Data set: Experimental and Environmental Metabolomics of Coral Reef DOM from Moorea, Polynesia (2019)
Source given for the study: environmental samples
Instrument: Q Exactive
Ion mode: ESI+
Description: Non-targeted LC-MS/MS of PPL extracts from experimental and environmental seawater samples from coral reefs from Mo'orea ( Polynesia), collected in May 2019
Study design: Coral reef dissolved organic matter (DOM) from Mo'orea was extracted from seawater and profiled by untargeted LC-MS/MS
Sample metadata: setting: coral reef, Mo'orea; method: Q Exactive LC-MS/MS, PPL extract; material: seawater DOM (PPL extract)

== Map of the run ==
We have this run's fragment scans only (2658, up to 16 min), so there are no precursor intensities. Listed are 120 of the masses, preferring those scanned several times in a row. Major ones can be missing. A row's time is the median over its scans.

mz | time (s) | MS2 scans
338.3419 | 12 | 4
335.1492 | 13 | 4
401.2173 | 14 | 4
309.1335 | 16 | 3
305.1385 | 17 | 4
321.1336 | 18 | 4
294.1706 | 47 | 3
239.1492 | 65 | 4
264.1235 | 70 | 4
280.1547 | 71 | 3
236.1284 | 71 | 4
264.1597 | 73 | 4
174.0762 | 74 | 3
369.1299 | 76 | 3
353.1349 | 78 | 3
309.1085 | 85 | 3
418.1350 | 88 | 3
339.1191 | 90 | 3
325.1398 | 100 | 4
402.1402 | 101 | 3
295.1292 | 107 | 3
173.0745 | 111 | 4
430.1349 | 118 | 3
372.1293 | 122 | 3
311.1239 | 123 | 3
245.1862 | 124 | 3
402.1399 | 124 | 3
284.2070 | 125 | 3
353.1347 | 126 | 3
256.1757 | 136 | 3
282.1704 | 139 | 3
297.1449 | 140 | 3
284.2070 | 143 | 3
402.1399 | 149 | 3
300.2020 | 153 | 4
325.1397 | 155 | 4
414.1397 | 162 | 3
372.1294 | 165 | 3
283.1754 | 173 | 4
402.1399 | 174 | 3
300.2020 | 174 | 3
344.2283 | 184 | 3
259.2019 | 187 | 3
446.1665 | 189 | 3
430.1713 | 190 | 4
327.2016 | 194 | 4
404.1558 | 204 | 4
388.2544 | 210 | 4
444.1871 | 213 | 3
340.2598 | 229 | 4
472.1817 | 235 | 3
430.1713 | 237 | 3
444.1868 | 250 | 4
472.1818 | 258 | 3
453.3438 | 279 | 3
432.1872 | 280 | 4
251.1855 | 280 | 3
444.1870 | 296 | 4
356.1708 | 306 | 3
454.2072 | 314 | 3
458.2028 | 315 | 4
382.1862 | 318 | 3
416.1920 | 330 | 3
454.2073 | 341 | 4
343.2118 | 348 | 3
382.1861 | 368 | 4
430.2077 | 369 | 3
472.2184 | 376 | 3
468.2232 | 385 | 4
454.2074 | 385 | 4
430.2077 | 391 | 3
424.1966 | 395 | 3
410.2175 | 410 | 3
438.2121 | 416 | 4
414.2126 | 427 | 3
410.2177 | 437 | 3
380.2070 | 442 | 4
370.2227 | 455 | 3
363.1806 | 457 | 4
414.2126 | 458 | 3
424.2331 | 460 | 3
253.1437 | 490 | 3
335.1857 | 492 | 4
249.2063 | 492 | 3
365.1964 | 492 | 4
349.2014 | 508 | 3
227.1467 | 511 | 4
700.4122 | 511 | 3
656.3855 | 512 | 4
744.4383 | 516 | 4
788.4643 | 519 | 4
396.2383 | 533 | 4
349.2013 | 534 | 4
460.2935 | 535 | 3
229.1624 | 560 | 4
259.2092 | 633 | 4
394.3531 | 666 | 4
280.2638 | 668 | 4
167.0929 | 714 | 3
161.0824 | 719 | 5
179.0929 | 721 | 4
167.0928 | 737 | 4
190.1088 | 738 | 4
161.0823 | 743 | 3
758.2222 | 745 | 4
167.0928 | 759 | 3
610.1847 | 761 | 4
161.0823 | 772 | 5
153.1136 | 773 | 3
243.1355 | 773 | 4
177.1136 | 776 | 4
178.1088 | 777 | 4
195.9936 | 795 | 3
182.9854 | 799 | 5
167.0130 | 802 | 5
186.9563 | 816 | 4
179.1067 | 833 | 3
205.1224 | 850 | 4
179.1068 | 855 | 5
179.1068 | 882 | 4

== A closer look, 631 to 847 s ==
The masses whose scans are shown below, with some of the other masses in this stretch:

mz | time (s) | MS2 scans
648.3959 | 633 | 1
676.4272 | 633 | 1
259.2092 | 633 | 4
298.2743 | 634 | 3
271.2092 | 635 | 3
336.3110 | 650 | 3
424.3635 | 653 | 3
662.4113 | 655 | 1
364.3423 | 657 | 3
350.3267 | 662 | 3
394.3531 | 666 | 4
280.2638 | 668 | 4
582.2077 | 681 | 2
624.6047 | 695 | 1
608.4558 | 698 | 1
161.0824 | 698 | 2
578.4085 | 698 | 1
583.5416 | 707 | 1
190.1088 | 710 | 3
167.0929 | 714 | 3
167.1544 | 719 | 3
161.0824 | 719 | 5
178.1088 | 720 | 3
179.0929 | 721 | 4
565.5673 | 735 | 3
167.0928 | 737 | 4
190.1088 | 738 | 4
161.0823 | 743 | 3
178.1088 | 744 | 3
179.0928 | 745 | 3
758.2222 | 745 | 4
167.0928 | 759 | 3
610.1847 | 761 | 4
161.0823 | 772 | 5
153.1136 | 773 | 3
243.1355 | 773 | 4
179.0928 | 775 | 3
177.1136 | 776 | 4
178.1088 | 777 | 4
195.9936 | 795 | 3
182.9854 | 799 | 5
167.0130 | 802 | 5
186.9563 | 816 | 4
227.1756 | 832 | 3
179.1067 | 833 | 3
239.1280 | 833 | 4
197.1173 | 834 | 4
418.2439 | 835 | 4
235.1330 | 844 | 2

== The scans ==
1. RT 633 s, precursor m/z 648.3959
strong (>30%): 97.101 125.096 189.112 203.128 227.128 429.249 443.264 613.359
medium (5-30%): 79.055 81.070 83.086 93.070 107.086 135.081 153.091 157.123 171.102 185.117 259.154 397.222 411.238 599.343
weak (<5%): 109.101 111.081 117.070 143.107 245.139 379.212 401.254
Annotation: C32H58NO12+; most likely C32H54O12 as [M+NH4]+. No structure assigned. Confidence 0.98.
Annotated peaks: m/z 613.359 C32H53O11+ (loss of H2O + NH3); m/z 599.343 C31H51O11+; m/z 443.264 C23H39O8+; m/z 429.249 C22H37O8+; m/z 411.238 C22H35O7+; m/z 397.222 C21H33O7+; m/z 259.154 C13H23O5+; m/z 227.128 C12H19O4+; m/z 203.128 C10H19O4+; m/z 189.112 C9H17O4+; m/z 185.117 C10H17O3+; m/z 171.102 C9H15O3+; m/z 157.123 C9H17O2+; m/z 153.091 C9H13O2+; m/z 135.081 C9H11O+; m/z 125.096 C8H13O+; m/z 107.086 C8H11+; m/z 97.101 C7H13+; m/z 93.070 C7H9+; m/z 83.086 C6H11+; m/z 81.070 C6H9+; m/z 79.055 C6H7+

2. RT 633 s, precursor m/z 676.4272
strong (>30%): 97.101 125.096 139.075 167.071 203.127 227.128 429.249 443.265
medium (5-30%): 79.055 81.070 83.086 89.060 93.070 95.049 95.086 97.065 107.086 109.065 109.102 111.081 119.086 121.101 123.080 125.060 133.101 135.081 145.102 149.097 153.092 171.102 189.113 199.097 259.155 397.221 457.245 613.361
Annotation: C34H62NO12+; most likely C34H58O12 as [M+NH4]+. No structure assigned. Confidence 0.97.
Annotated peaks: m/z 457.245 C23H37O9+; m/z 443.265 C23H39O8+; m/z 429.249 C22H37O8+; m/z 259.155 C13H23O5+; m/z 227.128 C12H19O4+; m/z 203.127 C10H19O4+; m/z 199.097 C10H15O4+; m/z 189.113 C9H17O4+; m/z 171.102 C9H15O3+; m/z 167.071 C9H11O3+; m/z 153.092 C9H13O2+; m/z 149.097 C10H13O+; m/z 145.102 C11H13+; m/z 139.075 C8H11O2+; m/z 135.081 C9H11O+; m/z 133.101 C10H13+; m/z 125.096 C8H13O+; m/z 125.060 C7H9O2+; m/z 123.080 C8H11O+; m/z 121.101 C9H13+; m/z 119.086 C9H11+; m/z 111.081 C7H11O+; m/z 109.102 C8H13+; m/z 109.065 C7H9O+; m/z 107.086 C8H11+; m/z 97.101 C7H13+; m/z 97.065 C6H9O+; m/z 95.086 C7H11+; m/z 95.049 C6H7O+; m/z 93.070 C7H9+; m/z 89.060 C4H9O2+; m/z 83.086 C6H11+; m/z 81.070 C6H9+; m/z 79.055 C6H7+

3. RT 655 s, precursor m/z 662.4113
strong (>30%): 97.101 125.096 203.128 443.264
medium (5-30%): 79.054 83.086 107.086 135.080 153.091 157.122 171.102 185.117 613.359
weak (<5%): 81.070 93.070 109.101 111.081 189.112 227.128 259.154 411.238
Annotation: C33H60NO12+; most likely C33H56O12 as [M+NH4]+. No structure assigned. Confidence 1.00.
Ranked candidates for C33H56O12 [M+NH4]+: 0.17 COC(=O)CCCCCCCC(=O)OCC(COC(=O)CCCCCCCC(=O)OC)OC(=O)CCCCCCCC(=O)OC (in silico); 0.83 none of these
Annotated peaks: m/z 613.359 C32H53O11+; m/z 443.264 C23H39O8+; m/z 411.238 C22H35O7+; m/z 203.128 C10H19O4+; m/z 185.117 C10H17O3+; m/z 171.102 C9H15O3+; m/z 157.122 C9H17O2+; m/z 153.091 C9H13O2+; m/z 135.080 C9H11O+; m/z 125.096 C8H13O+; m/z 107.086 C8H11+; m/z 97.101 C7H13+; m/z 93.070 C7H9+; m/z 83.086 C6H11+; m/z 79.054 C6H7+

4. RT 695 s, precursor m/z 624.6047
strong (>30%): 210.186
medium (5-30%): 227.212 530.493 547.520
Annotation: Ranked ion formulas (unconfirmed): C38H78N3O3+, score 0.53. If right, neutral C38H77N3O3, [M+H]+. If C38H78N3O3+: fragment formulas: 547.520 C35H67N2O2+, 227.212 C13H27N2O+, 210.186 C13H24NO+. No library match.

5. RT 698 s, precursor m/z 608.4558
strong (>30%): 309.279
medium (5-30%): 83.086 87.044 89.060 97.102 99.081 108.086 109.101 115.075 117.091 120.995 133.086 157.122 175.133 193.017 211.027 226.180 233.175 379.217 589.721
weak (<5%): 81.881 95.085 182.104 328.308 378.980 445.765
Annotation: Ranked ion formulas (unconfirmed): C32H66NO7S+, score 0.82. If C32H66NO7S+: peaks explained: 379.217 C18H35O6S+, 309.279 C20H37O2+, 233.175 C12H25O4+, 226.180 C13H24NO2+, 193.017 C6H9O5S+, 175.133 C9H19O3+, 157.122 C9H17O2+, 120.995 C3H5O3S+, 117.091 C6H13O2+, 115.075 C6H11O2+, 109.101 C8H13+, 99.081 C6H11O+, 97.102 C7H13+, 95.085 C7H11+, 87.044 C4H7O2+, 83.086 C6H11+. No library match.

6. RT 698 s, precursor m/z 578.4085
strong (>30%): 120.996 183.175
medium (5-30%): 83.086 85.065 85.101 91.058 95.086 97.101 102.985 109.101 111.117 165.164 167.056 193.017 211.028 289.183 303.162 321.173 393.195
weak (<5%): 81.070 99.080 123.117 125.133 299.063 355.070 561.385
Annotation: C30H60NO7S+; most likely C30H56O7S as [M+NH4]+. No structure assigned. Confidence 0.98.
Annotated peaks: m/z 561.385 C30H57O7S+ (loss of NH3); m/z 393.195 C18H33O7S+; m/z 321.173 C15H29O5S+; m/z 303.162 C15H27O4S+; m/z 211.028 C6H11O6S+; m/z 193.017 C6H9O5S+; m/z 183.175 C12H23O+; m/z 167.056 C5H11O6+; m/z 165.164 C12H21+; m/z 123.117 C9H15+; m/z 120.996 C3H5O3S+; m/z 111.117 C8H15+; m/z 109.101 C8H13+; m/z 102.985 C3H3O2S+; m/z 97.101 C7H13+; m/z 95.086 C7H11+; m/z 91.058 C4H11S+; m/z 85.101 C6H13+; m/z 85.065 C5H9O+; m/z 83.086 C6H11+; m/z 81.070 C6H9+

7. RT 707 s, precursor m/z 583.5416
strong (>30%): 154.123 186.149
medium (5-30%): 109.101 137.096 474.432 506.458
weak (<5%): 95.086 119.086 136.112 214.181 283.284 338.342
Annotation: Formula only (level 4): ion C35H71N2O4+; adduct uncertain.
Annotated peaks: m/z 506.458 C32H60NO3+; m/z 186.149 C10H20NO2+; m/z 154.123 C9H16NO+; m/z 137.096 C9H13O+; m/z 109.101 C8H13+

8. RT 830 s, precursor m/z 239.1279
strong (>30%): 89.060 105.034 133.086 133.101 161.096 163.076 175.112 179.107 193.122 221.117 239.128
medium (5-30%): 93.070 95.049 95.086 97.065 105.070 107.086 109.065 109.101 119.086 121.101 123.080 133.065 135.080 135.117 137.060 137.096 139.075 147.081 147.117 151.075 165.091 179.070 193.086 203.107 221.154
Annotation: C13H19O4+; most likely C13H18O4 as [M+H]+. No structure assigned. Confidence 0.99.
Annotated peaks: m/z 239.128 precursor; m/z 221.117 C13H17O3+ (loss of H2O); m/z 203.107 C13H15O2+ (loss of 2 H2O); m/z 193.122 C12H17O2+ (loss of CH2O2); m/z 193.086 C11H13O3+ (loss of C2H6O); m/z 179.107 C11H15O2+ (loss of C2H4O2); m/z 179.070 C10H11O3+ (loss of C3H8O); m/z 175.112 C12H15O+ (loss of CH2O2 + H2O); m/z 165.091 C10H13O2+ (loss of C3H6O2); m/z 163.076 C10H11O2+ (loss of C3H8O2); m/z 161.096 C11H13O+ (loss of C2H6O3); m/z 151.075 C9H11O2+ (loss of C4H8O2); m/z 147.117 C11H15+ (loss of C2H4O4); m/z 147.081 C10H11O+ (loss of C3H8O3); m/z 139.075 C8H11O2+; m/z 137.096 C9H13O+; m/z 137.060 C8H9O2+; m/z 135.117 C10H15+; m/z 135.080 C9H11O+; m/z 133.101 C10H13+; m/z 133.086 C6H13O3+; m/z 133.065 C9H9O+; m/z 123.080 C8H11O+; m/z 121.101 C9H13+; m/z 119.086 C9H11+; m/z 109.101 C8H13+; m/z 109.065 C7H9O+; m/z 107.086 C8H11+; m/z 105.070 C8H9+; m/z 105.034 C7H5O+; m/z 97.065 C6H9O+; m/z 95.086 C7H11+; m/z 95.049 C6H7O+; m/z 93.070 C7H9+; m/z 89.060 C4H9O2+

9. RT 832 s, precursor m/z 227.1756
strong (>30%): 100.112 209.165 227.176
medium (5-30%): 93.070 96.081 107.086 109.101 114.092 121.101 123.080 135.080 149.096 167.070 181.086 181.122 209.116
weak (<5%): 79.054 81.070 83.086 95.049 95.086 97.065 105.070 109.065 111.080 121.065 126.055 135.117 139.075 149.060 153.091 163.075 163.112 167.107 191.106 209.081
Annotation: Composition C12H23N2O2+; not identified further. Confidence 0.96.
Annotated peaks: m/z 227.176 precursor; m/z 209.165 C12H21N2O+ (loss of H2O); m/z 181.122 C11H17O2+ (loss of CH6N2); m/z 163.112 C11H15O+; m/z 149.096 C10H13O+; m/z 135.080 C9H11O+; m/z 126.055 C6H8NO2+; m/z 123.080 C8H11O+; m/z 121.101 C9H13+; m/z 114.092 C6H12NO+; m/z 109.101 C8H13+; m/z 109.065 C7H9O+; m/z 107.086 C8H11+; m/z 100.112 C6H14N+; m/z 96.081 C6H10N+; m/z 93.070 C7H9+; m/z 83.086 C6H11+; m/z 79.054 C6H7+

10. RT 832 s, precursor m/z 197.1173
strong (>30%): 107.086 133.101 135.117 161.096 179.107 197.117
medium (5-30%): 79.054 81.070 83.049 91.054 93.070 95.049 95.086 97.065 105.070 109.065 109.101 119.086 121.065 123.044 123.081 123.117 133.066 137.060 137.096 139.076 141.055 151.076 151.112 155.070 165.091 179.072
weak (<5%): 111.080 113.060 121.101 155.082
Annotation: Level 3: C11H16O3 | [M+H]+ | Loliolide or isomer | CC1(C)CC(O)CC2(C)OC(=O)C=C12.
Annotated peaks: m/z 197.117 precursor; m/z 179.107 C11H15O2+ (loss of H2O); m/z 161.096 C11H13O+ (loss of 2 H2O); m/z 151.112 C10H15O+ (loss of CH2O2); m/z 151.076 C9H11O2+ (loss of C2H6O); m/z 137.096 C9H13O+ (loss of C2H4O2); m/z 137.060 C8H9O2+ (loss of C3H8O); m/z 135.117 C10H15+ (loss of CH2O3); m/z 133.101 C10H13+ (loss of CH2O2 + H2O); m/z 123.117 C9H15+ (loss of C2H2O3); m/z 123.081 C8H11O+ (loss of C3H6O2); m/z 123.044 C7H7O2+ (loss of C4H10O); m/z 121.065 C8H9O+ (loss of C3H8O2); m/z 119.086 C9H11+ (loss of C2H6O3); m/z 113.060 C6H9O2+ (loss of C5H8O); m/z 109.101 C8H13+ (loss of C3H4O3); m/z 109.065 C7H9O+ (loss of C4H8O2); m/z 107.086 C8H11+ (loss of C3H6O3); m/z 105.070 C8H9+ (loss of C3H8O3); m/z 95.086 C7H11+; m/z 95.049 C6H7O+; m/z 93.070 C7H9+; m/z 91.054 C7H7+; m/z 83.049 C5H7O+; m/z 81.070 C6H9+; m/z 79.054 C6H7+

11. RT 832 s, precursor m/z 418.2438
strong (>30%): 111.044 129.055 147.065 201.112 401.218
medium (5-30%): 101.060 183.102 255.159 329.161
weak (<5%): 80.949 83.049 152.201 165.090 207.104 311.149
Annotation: Level 3: C20H32O8 | [M+NH4]+ | (AA-BD)2 cylic or isomer | O=C1CCCCC(=O)OCCCCOC(=O)CCCCC(=O)OCCCCO1.
Annotated peaks: m/z 401.218 C20H33O8+ (loss of NH3); m/z 255.159 C14H23O4+; m/z 201.112 C10H17O4+; m/z 183.102 C10H15O3+; m/z 147.065 C6H11O4+; m/z 129.055 C6H9O3+; m/z 111.044 C6H7O2+; m/z 101.060 C5H9O2+; m/z 83.049 C5H7O+

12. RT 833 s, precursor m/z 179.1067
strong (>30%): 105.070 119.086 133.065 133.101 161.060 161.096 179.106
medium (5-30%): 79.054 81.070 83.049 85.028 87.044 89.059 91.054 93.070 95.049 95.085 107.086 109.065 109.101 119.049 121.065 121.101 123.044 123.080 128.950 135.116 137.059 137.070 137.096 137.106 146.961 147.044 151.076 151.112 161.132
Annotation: Composition C11H15O2+; not identified further. Confidence 1.00.
Annotated peaks: m/z 179.106 precursor; m/z 161.096 C11H13O+ (loss of H2O); m/z 151.112 C10H15O+ (loss of CO); m/z 151.076 C9H11O2+ (loss of C2H4); m/z 137.096 C9H13O+ (loss of C2H2O); m/z 137.059 C8H9O2+ (loss of C3H6); m/z 135.116 C10H15+ (loss of CO2); m/z 133.101 C10H13+ (loss of CH2O2); m/z 133.065 C9H9O+ (loss of C2H6O); m/z 123.080 C8H11O+ (loss of C3H4O); m/z 123.044 C7H7O2+ (loss of C4H8); m/z 121.101 C9H13+ (loss of C2H2O2); m/z 121.065 C8H9O+ (loss of C3H6O); m/z 119.086 C9H11+ (loss of C2H4O2); m/z 119.049 C8H7O+ (loss of C3H8O); m/z 109.101 C8H13+ (loss of C3H2O2); m/z 109.065 C7H9O+ (loss of C4H6O); m/z 107.086 C8H11+ (loss of C3H4O2); m/z 105.070 C8H9+ (loss of C3H6O2); m/z 95.085 C7H11+ (loss of C4H4O2); m/z 95.049 C6H7O+ (loss of C5H8O); m/z 93.070 C7H9+ (loss of C4H6O2); m/z 91.054 C7H7+ (loss of C4H8O2); m/z 87.044 C4H7O2+ (loss of C7H8); m/z 85.028 C4H5O2+ (loss of C7H10); m/z 83.049 C5H7O+ (loss of C6H8O); m/z 81.070 C6H9+ (loss of C5H6O2); m/z 79.054 C6H7+

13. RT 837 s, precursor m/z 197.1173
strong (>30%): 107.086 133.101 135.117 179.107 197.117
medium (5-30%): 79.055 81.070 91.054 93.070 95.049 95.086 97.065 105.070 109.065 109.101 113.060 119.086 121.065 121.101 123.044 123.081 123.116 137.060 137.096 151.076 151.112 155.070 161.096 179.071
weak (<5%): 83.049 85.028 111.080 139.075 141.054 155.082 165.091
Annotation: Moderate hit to Loliolide, CC1(C)CC(O)CC2(C)OC(=O)C=C12; C11H16O3 as [M+H]+. The formula is firmer than the structure.
Annotated peaks: m/z 197.117 precursor; m/z 179.107 C11H15O2+ (loss of H2O); m/z 161.096 C11H13O+ (loss of 2 H2O); m/z 151.112 C10H15O+ (loss of CH2O2); m/z 151.076 C9H11O2+ (loss of C2H6O); m/z 137.096 C9H13O+ (loss of C2H4O2); m/z 137.060 C8H9O2+ (loss of C3H8O); m/z 135.117 C10H15+ (loss of CH2O3); m/z 133.101 C10H13+ (loss of CH2O2 + H2O); m/z 123.116 C9H15+ (loss of C2H2O3); m/z 123.081 C8H11O+ (loss of C3H6O2); m/z 123.044 C7H7O2+ (loss of C4H10O); m/z 121.065 C8H9O+ (loss of C3H8O2); m/z 119.086 C9H11+ (loss of C2H6O3); m/z 113.060 C6H9O2+ (loss of C5H8O); m/z 109.101 C8H13+ (loss of C3H4O3); m/z 109.065 C7H9O+ (loss of C4H8O2); m/z 107.086 C8H11+ (loss of C3H6O3); m/z 105.070 C8H9+ (loss of C3H8O3); m/z 95.086 C7H11+; m/z 95.049 C6H7O+; m/z 93.070 C7H9+; m/z 91.054 C7H7+; m/z 83.049 C5H7O+; m/z 81.070 C6H9+; m/z 79.055 C6H7+

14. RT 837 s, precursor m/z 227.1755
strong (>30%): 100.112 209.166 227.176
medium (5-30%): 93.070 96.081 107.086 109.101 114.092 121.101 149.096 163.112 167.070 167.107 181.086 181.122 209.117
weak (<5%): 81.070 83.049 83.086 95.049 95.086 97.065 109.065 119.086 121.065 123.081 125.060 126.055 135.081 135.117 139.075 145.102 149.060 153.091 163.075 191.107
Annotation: Composition C12H23N2O2+; not identified further. Confidence 0.96.
Annotated peaks: m/z 227.176 precursor; m/z 209.166 C12H21N2O+ (loss of H2O); m/z 181.122 C11H17O2+ (loss of CH6N2); m/z 167.107 C10H15O2+ (loss of C2H8N2); m/z 163.112 C11H15O+; m/z 149.096 C10H13O+; m/z 145.102 C11H13+; m/z 139.075 C8H11O2+ (loss of C4H12N2); m/z 135.081 C9H11O+; m/z 126.055 C6H8NO2+; m/z 123.081 C8H11O+; m/z 121.101 C9H13+; m/z 121.065 C8H9O+; m/z 114.092 C6H12NO+; m/z 109.101 C8H13+; m/z 109.065 C7H9O+; m/z 107.086 C8H11+; m/z 100.112 C6H14N+; m/z 96.081 C6H10N+; m/z 95.086 C7H11+; m/z 93.070 C7H9+; m/z 83.086 C6H11+; m/z 81.070 C6H9+

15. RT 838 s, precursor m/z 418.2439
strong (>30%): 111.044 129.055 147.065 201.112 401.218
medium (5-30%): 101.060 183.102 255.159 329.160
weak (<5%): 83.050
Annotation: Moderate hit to (AA-BD)2 cylic, O=C1CCCCC(=O)OCCCCOC(=O)CCCCC(=O)OCCCCO1; C20H32O8 as [M+NH4]+. The formula is firmer than the structure.
Annotated peaks: m/z 401.218 C20H33O8+ (loss of NH3); m/z 255.159 C14H23O4+; m/z 201.112 C10H17O4+; m/z 183.102 C10H15O3+; m/z 147.065 C6H11O4+; m/z 129.055 C6H9O3+; m/z 111.044 C6H7O2+; m/z 101.060 C5H9O2+; m/z 83.050 C5H7O+

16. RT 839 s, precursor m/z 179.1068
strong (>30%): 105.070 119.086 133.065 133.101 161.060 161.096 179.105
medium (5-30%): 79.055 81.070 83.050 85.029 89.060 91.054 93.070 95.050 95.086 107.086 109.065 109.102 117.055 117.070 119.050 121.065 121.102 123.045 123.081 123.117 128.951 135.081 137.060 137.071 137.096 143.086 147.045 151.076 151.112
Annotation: Composition C11H15O2+; not identified further. Confidence 1.00.
Annotated peaks: m/z 179.105 precursor; m/z 161.096 C11H13O+ (loss of H2O); m/z 151.112 C10H15O+ (loss of CO); m/z 151.076 C9H11O2+ (loss of C2H4); m/z 143.086 C11H11+ (loss of 2 H2O); m/z 137.096 C9H13O+ (loss of C2H2O); m/z 137.060 C8H9O2+ (loss of C3H6); m/z 135.081 C9H11O+ (loss of C2H4O); m/z 133.101 C10H13+ (loss of CH2O2); m/z 133.065 C9H9O+ (loss of C2H6O); m/z 123.117 C9H15+ (loss of C2O2); m/z 123.081 C8H11O+ (loss of C3H4O); m/z 123.045 C7H7O2+ (loss of C4H8); m/z 121.102 C9H13+ (loss of C2H2O2); m/z 121.065 C8H9O+ (loss of C3H6O); m/z 119.086 C9H11+ (loss of C2H4O2); m/z 119.050 C8H7O+ (loss of C3H8O); m/z 117.070 C9H9+ (loss of C2H6O2); m/z 109.102 C8H13+ (loss of C3H2O2); m/z 109.065 C7H9O+ (loss of C4H6O); m/z 107.086 C8H11+ (loss of C3H4O2); m/z 105.070 C8H9+ (loss of C3H6O2); m/z 95.086 C7H11+ (loss of C4H4O2); m/z 95.050 C6H7O+ (loss of C5H8O); m/z 93.070 C7H9+ (loss of C4H6O2); m/z 91.054 C7H7+ (loss of C4H8O2); m/z 85.029 C4H5O2+ (loss of C7H10); m/z 83.050 C5H7O+ (loss of C6H8O); m/z 81.070 C6H9+ (loss of C5H6O2); m/z 79.055 C6H7+

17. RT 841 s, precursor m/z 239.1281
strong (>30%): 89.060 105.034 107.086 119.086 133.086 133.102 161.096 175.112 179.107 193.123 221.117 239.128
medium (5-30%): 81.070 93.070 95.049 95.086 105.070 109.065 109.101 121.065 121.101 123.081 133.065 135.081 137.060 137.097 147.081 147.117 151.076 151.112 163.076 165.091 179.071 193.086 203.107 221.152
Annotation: C13H19O4+; most likely C13H18O4 as [M+H]+. No structure assigned. Confidence 0.98.
Annotated peaks: m/z 239.128 precursor; m/z 221.117 C13H17O3+ (loss of H2O); m/z 203.107 C13H15O2+ (loss of 2 H2O); m/z 193.123 C12H17O2+ (loss of CH2O2); m/z 193.086 C11H13O3+ (loss of C2H6O); m/z 179.107 C11H15O2+ (loss of C2H4O2); m/z 179.071 C10H11O3+ (loss of C3H8O); m/z 175.112 C12H15O+ (loss of CH2O2 + H2O); m/z 165.091 C10H13O2+ (loss of C3H6O2); m/z 163.076 C10H11O2+ (loss of C3H8O2); m/z 161.096 C11H13O+ (loss of C2H6O3); m/z 151.112 C10H15O+ (loss of C3H4O3); m/z 151.076 C9H11O2+ (loss of C4H8O2); m/z 147.117 C11H15+ (loss of C2H4O4); m/z 147.081 C10H11O+ (loss of C3H8O3); m/z 137.097 C9H13O+; m/z 137.060 C8H9O2+; m/z 135.081 C9H11O+; m/z 133.102 C10H13+; m/z 133.086 C6H13O3+; m/z 133.065 C9H9O+; m/z 123.081 C8H11O+; m/z 121.101 C9H13+; m/z 121.065 C8H9O+; m/z 119.086 C9H11+; m/z 109.101 C8H13+; m/z 109.065 C7H9O+; m/z 107.086 C8H11+; m/z 105.070 C8H9+; m/z 105.034 C7H5O+; m/z 95.086 C7H11+; m/z 95.049 C6H7O+; m/z 93.070 C7H9+; m/z 89.060 C4H9O2+; m/z 81.070 C6H9+

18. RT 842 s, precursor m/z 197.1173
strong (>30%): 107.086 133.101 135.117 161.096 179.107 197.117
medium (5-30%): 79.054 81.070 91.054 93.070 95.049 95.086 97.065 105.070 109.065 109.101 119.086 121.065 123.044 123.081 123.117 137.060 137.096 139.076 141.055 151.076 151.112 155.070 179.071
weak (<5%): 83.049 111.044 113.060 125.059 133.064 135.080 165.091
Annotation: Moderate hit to Loliolide, CC1(C)CC(O)CC2(C)OC(=O)C=C12; C11H16O3 as [M+H]+. The formula is firmer than the structure.
Annotated peaks: m/z 197.117 precursor; m/z 179.107 C11H15O2+ (loss of H2O); m/z 161.096 C11H13O+ (loss of 2 H2O); m/z 151.112 C10H15O+ (loss of CH2O2); m/z 151.076 C9H11O2+ (loss of C2H6O); m/z 137.096 C9H13O+ (loss of C2H4O2); m/z 137.060 C8H9O2+ (loss of C3H8O); m/z 135.117 C10H15+ (loss of CH2O3); m/z 135.080 C9H11O+ (loss of C2H6O2); m/z 133.101 C10H13+ (loss of CH2O2 + H2O); m/z 123.117 C9H15+ (loss of C2H2O3); m/z 123.081 C8H11O+ (loss of C3H6O2); m/z 123.044 C7H7O2+ (loss of C4H10O); m/z 121.065 C8H9O+ (loss of C3H8O2); m/z 119.086 C9H11+ (loss of C2H6O3); m/z 113.060 C6H9O2+ (loss of C5H8O); m/z 109.101 C8H13+ (loss of C3H4O3); m/z 109.065 C7H9O+ (loss of C4H8O2); m/z 107.086 C8H11+ (loss of C3H6O3); m/z 105.070 C8H9+ (loss of C3H8O3); m/z 95.086 C7H11+; m/z 95.049 C6H7O+; m/z 93.070 C7H9+; m/z 91.054 C7H7+; m/z 83.049 C5H7O+; m/z 81.070 C6H9+; m/z 79.054 C6H7+

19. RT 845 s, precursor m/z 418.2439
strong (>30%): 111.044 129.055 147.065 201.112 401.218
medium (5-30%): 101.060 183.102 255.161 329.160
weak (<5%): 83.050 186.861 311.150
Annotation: Level 3: C20H32O8 | [M+NH4]+ | (AA-BD)2 cylic or isomer | O=C1CCCCC(=O)OCCCCOC(=O)CCCCC(=O)OCCCCO1.
Annotated peaks: m/z 401.218 C20H33O8+ (loss of NH3); m/z 201.112 C10H17O4+; m/z 183.102 C10H15O3+; m/z 147.065 C6H11O4+; m/z 129.055 C6H9O3+; m/z 111.044 C6H7O2+; m/z 101.060 C5H9O2+; m/z 83.050 C5H7O+

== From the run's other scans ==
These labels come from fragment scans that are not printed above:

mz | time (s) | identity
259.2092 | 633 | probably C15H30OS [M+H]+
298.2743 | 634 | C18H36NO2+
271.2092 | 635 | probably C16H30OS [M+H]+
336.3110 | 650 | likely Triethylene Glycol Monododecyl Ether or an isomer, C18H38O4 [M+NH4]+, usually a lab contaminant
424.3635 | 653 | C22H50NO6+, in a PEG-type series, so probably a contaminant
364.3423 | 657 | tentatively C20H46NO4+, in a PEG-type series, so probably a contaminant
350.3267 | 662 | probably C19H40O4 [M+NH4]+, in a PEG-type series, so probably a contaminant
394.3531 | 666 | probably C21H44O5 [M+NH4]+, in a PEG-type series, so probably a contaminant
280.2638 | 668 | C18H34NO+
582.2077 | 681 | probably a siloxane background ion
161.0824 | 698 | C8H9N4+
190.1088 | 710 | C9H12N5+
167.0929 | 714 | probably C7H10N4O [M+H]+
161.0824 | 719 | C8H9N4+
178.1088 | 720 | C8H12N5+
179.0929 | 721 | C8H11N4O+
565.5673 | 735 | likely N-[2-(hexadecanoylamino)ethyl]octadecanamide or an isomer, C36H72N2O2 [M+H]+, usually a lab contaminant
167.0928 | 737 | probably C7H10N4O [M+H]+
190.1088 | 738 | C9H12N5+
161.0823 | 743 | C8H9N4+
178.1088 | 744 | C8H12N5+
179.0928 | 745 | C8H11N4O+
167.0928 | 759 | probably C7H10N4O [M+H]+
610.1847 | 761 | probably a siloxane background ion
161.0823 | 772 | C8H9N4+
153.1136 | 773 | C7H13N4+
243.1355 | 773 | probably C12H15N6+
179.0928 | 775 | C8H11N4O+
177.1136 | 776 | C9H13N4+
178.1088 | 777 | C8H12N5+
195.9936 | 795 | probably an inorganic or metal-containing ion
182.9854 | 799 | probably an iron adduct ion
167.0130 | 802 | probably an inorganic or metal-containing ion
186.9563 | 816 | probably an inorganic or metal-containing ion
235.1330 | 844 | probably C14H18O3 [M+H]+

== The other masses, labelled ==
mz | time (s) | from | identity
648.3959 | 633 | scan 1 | probably C32H54O12 [M+NH4]+
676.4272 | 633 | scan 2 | probably C34H58O12 [M+NH4]+
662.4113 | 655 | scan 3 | probably C33H56O12 [M+NH4]+
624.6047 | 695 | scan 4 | no label
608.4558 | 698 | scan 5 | no label
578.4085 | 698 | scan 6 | probably C30H56O7S [M+NH4]+
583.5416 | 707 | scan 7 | C35H71N2O4+
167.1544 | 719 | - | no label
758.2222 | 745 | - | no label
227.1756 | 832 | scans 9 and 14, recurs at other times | C12H23N2O2+ (perhaps background, or a peak's tail)
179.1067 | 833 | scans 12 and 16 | C11H15O2+
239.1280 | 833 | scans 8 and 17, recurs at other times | probably C13H18O4 [M+H]+ (perhaps background, or a peak's tail)
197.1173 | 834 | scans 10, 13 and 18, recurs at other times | tentatively Loliolide or an isomer, C11H16O3 [M+H]+ (perhaps background, or a peak's tail)
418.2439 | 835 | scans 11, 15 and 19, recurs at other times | tentatively (AA-BD)2 cylic or an isomer, C20H32O8 [M+NH4]+, usually a lab contaminant (perhaps background, or a peak's tail)